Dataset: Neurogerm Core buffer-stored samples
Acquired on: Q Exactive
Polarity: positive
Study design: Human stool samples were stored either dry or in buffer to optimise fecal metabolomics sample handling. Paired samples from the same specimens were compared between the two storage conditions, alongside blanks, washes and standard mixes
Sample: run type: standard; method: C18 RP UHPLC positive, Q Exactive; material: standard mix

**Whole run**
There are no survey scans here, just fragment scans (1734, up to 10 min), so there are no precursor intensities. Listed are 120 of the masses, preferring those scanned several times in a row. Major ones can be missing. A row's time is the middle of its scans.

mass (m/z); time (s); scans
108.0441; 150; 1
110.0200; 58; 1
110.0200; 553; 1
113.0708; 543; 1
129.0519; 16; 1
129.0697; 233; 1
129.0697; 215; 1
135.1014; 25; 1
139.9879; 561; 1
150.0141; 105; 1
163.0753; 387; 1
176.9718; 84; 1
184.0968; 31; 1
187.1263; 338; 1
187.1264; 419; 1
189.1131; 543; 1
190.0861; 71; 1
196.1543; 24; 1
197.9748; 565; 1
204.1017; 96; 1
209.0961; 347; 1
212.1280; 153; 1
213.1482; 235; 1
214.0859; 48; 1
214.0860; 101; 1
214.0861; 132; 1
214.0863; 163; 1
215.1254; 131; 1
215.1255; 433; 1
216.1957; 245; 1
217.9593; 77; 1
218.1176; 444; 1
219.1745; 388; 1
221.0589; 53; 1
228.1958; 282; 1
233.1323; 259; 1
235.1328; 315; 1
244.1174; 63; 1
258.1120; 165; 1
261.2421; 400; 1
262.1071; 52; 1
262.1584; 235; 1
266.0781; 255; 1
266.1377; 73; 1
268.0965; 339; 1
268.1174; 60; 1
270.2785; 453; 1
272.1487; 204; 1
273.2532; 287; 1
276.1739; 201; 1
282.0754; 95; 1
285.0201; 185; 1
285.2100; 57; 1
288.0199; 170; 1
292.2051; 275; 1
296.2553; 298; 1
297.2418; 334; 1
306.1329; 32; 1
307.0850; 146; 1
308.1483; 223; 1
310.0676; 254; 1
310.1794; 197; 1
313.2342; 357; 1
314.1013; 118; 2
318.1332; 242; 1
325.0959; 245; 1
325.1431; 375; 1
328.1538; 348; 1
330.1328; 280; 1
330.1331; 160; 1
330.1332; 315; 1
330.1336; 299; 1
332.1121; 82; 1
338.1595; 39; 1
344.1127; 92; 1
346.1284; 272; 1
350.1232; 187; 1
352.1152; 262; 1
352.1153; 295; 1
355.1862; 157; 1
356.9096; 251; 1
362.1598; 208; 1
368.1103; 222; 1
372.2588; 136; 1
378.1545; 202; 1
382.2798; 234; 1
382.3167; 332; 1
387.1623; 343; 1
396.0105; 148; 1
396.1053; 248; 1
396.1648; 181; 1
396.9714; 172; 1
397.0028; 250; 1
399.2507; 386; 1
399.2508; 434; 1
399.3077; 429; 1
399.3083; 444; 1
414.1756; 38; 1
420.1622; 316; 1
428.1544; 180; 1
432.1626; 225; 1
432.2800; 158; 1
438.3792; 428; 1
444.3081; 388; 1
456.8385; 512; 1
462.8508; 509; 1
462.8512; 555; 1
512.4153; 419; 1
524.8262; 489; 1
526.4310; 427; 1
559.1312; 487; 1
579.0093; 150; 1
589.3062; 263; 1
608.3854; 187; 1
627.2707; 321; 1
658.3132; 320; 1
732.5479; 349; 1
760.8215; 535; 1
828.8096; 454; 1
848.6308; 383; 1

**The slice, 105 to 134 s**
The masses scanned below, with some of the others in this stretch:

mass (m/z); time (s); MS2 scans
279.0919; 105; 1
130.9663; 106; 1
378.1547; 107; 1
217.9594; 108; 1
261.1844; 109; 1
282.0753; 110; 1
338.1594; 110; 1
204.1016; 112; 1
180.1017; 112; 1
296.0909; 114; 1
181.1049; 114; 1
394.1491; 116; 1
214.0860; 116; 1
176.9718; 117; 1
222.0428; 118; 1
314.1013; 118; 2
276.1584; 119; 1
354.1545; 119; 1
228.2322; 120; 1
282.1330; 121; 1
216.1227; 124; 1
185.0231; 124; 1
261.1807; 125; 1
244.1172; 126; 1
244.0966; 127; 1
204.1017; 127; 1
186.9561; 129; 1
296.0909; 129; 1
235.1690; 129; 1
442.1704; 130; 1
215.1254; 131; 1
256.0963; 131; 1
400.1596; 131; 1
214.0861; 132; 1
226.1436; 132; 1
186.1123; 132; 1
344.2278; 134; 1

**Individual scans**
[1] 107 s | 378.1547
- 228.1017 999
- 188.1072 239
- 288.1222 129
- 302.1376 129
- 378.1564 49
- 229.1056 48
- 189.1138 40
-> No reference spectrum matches. Formula candidates: C19H24NO7+ 0.78. If C19H24NO7+: fragment formulas: 302.1376 C17H20NO4+, 288.1222 C16H18NO4+, 228.1017 C14H14NO2+, 188.1072 C12H14NO+.

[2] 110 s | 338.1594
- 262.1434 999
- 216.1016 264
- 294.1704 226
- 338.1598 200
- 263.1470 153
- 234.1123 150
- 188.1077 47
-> Tentative composition C17H24NO6+. Confidence 0.85.
Peak formulas, by exact mass: 188.1077 = C12H14NO+; 216.1016 = C13H14NO2+; 234.1123 = C13H16NO3+; 262.1434 = C15H20NO3+ (loss of C2H4O3); 294.1704 = C16H24NO4+ (loss of CO2); 338.1598 = C17H24NO6+ (precursor)

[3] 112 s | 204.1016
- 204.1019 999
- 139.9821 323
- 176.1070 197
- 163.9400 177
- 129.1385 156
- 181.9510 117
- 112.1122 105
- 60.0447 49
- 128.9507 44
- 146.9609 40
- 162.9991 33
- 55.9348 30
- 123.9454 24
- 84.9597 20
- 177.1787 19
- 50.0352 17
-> Tentative composition C12H14NO2+.

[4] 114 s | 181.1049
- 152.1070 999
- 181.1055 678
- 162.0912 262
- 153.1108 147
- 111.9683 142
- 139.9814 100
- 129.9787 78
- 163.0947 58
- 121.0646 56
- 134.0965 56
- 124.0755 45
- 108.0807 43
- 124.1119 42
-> The ion is C10H14NO2+. The selected precursor is its M+1 isotope peak. Confidence 0.98.

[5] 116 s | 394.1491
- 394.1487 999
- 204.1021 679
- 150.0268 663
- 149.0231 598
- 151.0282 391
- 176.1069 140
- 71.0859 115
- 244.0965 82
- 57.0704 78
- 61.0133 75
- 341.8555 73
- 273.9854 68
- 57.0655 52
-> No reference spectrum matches. No confident formula. Fragments with one fitting formula: 71.0859 C5H11+, 57.0704 C4H9+.

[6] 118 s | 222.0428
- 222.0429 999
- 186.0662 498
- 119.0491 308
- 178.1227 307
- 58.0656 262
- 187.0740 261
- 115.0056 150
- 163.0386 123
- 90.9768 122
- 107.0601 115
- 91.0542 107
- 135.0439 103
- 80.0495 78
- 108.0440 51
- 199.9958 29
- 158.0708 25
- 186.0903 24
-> C10H9ClN3O+; most likely C10H8ClN3O as [M+H]+. No structure assigned. Confidence 0.74.
Peak formulas, by exact mass: 80.0495 = C5H6N+; 91.0542 = C7H7+; 107.0601 = C6H7N2+; 108.0440 = C6H6NO+; 115.0056 = C4H4ClN2+; 119.0491 = C8H7O+; 158.0708 = C9H8N3+ (loss of CHClO); 186.0662 = C10H8N3O+ (loss of HCl); 187.0740 = C10H9N3O+•; 222.0429 = C10H9ClN3O+ (precursor)

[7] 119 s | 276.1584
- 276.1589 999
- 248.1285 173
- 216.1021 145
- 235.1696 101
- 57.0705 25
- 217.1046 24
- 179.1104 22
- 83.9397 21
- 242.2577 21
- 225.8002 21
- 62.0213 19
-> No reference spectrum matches. No confident formula. Mass differences fit C2H4 to 248.1285. Fragments with one fitting formula: 57.0705 C4H9+.

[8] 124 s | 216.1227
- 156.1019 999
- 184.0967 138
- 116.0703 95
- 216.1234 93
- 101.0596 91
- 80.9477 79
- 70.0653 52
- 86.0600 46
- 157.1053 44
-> C10H18NO4+; most likely C10H17NO4 as [M+H]+. No structure assigned. Confidence 0.92.
Peak formulas, by exact mass: 70.0653 = C4H8N+; 86.0600 = C4H8NO+; 101.0596 = C5H9O2+; 116.0703 = C5H10NO2+; 156.1019 = C8H14NO2+ (loss of C2H4O2); 184.0967 = C9H14NO3+ (loss of CH4O); 216.1234 = C10H18NO4+ (precursor)

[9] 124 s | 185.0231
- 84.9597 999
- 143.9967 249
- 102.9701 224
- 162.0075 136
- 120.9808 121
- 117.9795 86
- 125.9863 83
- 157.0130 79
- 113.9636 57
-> Likely calcium adduct ion: CaC5H9N2O3+. Confidence 0.93.

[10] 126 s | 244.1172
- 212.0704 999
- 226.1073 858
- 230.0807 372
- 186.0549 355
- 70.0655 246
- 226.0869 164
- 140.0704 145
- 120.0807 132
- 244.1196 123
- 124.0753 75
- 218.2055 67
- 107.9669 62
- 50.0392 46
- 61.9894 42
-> Tentative composition C11H18NO5+. This scan alone may not settle the call.

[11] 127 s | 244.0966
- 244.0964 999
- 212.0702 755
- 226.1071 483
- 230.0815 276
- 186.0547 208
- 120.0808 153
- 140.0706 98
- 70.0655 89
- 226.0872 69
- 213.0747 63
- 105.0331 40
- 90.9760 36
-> The ion is C14H14NO3+. Confidence 0.99.
Peak formulas, by exact mass: 70.0655 = C4H8N+; 105.0331 = C7H5O+; 120.0808 = C8H10N+; 140.0706 = C7H10NO2+; 186.0547 = C11H8NO2+ (loss of C3H6O); 212.0702 = C13H10NO2+ (loss of CH4O); 226.0872 = C14H12NO2+ (loss of H2O); 230.0815 = C13H12NO3+ (loss of CH2); 244.0964 = C14H14NO3+ (precursor)

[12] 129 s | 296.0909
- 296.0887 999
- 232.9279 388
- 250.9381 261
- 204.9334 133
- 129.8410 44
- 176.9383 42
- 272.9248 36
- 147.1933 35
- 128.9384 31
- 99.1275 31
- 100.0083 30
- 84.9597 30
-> Reads as inorganic or metal-containing ion. Confidence 0.80.

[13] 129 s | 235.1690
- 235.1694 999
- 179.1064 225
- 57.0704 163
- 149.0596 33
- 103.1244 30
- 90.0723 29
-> C15H23O2+; most likely C15H22O2 as [M+H]+. No structure assigned. Confidence 0.92.
Possible structures for C15H22O2 [M+H]+ (probability): 3,5-Ditert-butyl-4-hydroxybenzaldehyde, CC(C)(C)c1cc(C=O)cc(C(C)(C)C)c1O: 0.37; 3,5-Di-tert-butylsalicylaldehyde, CC(C)(C)c1cc(C=O)c(O)c(C(C)(C)C)c1: 0.06; something else: 0.57
Peak formulas, by exact mass: 57.0704 = C4H9+; 149.0596 = C9H9O2+ (loss of C6H14); 179.1064 = C11H15O2+ (loss of C4H8); 235.1694 = C15H23O2+ (precursor)

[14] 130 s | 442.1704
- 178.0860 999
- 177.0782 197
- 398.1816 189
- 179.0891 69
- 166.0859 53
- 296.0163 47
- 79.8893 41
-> Tentative composition C20H28NO10+. Confidence 0.68.
Peak formulas, by exact mass: 166.0859 = C9H12NO2+; 177.0782 = C10H11NO2+•; 178.0860 = C10H12NO2+; 398.1816 = C19H28NO8+ (loss of CO2)

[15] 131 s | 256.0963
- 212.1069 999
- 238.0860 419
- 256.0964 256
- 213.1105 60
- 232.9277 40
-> C15H14NO3+; most likely C15H13NO3 as [M+H]+. No structure assigned. Confidence 0.97.
Peak formulas, by exact mass: 212.1069 = C14H14NO+ (loss of CO2); 238.0860 = C15H12NO2+ (loss of H2O); 256.0964 = C15H14NO3+ (precursor)

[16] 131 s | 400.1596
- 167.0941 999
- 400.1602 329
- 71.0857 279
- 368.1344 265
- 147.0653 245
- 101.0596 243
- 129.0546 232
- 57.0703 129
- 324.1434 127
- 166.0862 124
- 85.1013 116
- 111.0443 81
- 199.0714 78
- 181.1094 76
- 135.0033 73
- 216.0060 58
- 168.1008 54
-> Tentative composition C18H26NO9+. Confidence 0.53.
Peak formulas, by exact mass: 57.0703 = C4H9+; 71.0857 = C5H11+; 85.1013 = C6H13+; 101.0596 = C5H9O2+; 111.0443 = C6H7O2+; 129.0546 = C6H9O3+; 147.0653 = C6H11O4+; 166.0862 = C9H12NO2+; 167.0941 = C9H13NO2+•; 324.1434 = C16H22NO6+ (loss of C2H4O3); 368.1344 = C17H22NO8+ (loss of CH4O); 400.1602 = C18H26NO9+ (precursor)

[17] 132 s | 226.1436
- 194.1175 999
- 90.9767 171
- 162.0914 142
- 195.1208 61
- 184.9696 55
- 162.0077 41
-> C12H20NO3+; most likely C12H19NO3 as [M+H]+. No structure assigned. Confidence 0.98.
Peak formulas, by exact mass: 162.0914 = C10H12NO+; 194.1175 = C11H16NO2+ (loss of CH4O)

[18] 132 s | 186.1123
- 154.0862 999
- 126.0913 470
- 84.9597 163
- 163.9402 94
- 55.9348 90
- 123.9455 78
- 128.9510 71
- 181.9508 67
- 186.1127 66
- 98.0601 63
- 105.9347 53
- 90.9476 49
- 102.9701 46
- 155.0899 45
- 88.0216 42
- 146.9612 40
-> C9H16NO3+; most likely C9H15NO3 as [M+H]+. No structure assigned. Confidence 0.97.
Possible structures for C9H15NO3 [M+H]+ (probability): methyl 4-(2-oxopyrrolidin-1-yl)butanoate, COC(=O)CCCN1CCCC1=O: 0.24; something else: 0.76
Peak formulas, by exact mass: 98.0601 = C5H8NO+ (loss of C4H8O2); 126.0913 = C7H12NO+ (loss of C2H4O2); 154.0862 = C8H12NO2+ (loss of CH4O); 186.1127 = C9H16NO3+ (precursor)

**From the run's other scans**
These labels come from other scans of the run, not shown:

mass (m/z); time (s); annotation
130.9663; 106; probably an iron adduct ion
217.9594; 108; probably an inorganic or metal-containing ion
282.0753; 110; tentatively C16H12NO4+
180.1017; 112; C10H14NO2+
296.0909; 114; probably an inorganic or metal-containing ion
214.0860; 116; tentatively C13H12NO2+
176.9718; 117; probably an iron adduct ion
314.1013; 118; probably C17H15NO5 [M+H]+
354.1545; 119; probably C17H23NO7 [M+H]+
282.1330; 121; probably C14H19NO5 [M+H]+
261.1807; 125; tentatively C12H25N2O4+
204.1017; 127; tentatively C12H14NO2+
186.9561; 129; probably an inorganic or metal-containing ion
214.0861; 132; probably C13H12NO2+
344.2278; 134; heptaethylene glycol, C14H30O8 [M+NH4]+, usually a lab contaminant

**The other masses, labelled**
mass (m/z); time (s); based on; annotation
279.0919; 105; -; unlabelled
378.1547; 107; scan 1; unlabelled
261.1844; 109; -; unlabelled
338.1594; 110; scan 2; tentatively C17H24NO6+
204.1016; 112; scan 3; tentatively C12H14NO2+
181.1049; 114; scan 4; perhaps an isotope peak of C10H14NO2+
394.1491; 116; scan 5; unlabelled
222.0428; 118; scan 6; probably C10H8ClN3O [M+H]+
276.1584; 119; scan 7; unlabelled
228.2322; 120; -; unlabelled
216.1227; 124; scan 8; probably C10H17NO4 [M+H]+
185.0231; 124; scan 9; probably a calcium adduct ion
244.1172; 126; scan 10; tentatively C11H18NO5+
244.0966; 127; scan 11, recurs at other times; C14H14NO3+ (perhaps background, or a peak's tail)
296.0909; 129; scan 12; probably an inorganic or metal-containing ion
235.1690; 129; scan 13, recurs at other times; probably C15H22O2 [M+H]+ (perhaps background, or a peak's tail)
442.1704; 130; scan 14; tentatively C20H28NO10+
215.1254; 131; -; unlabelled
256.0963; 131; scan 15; probably C15H13NO3 [M+H]+
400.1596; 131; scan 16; tentatively C18H26NO9+
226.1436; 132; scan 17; probably C12H19NO3 [M+H]+
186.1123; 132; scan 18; probably C9H15NO3 [M+H]+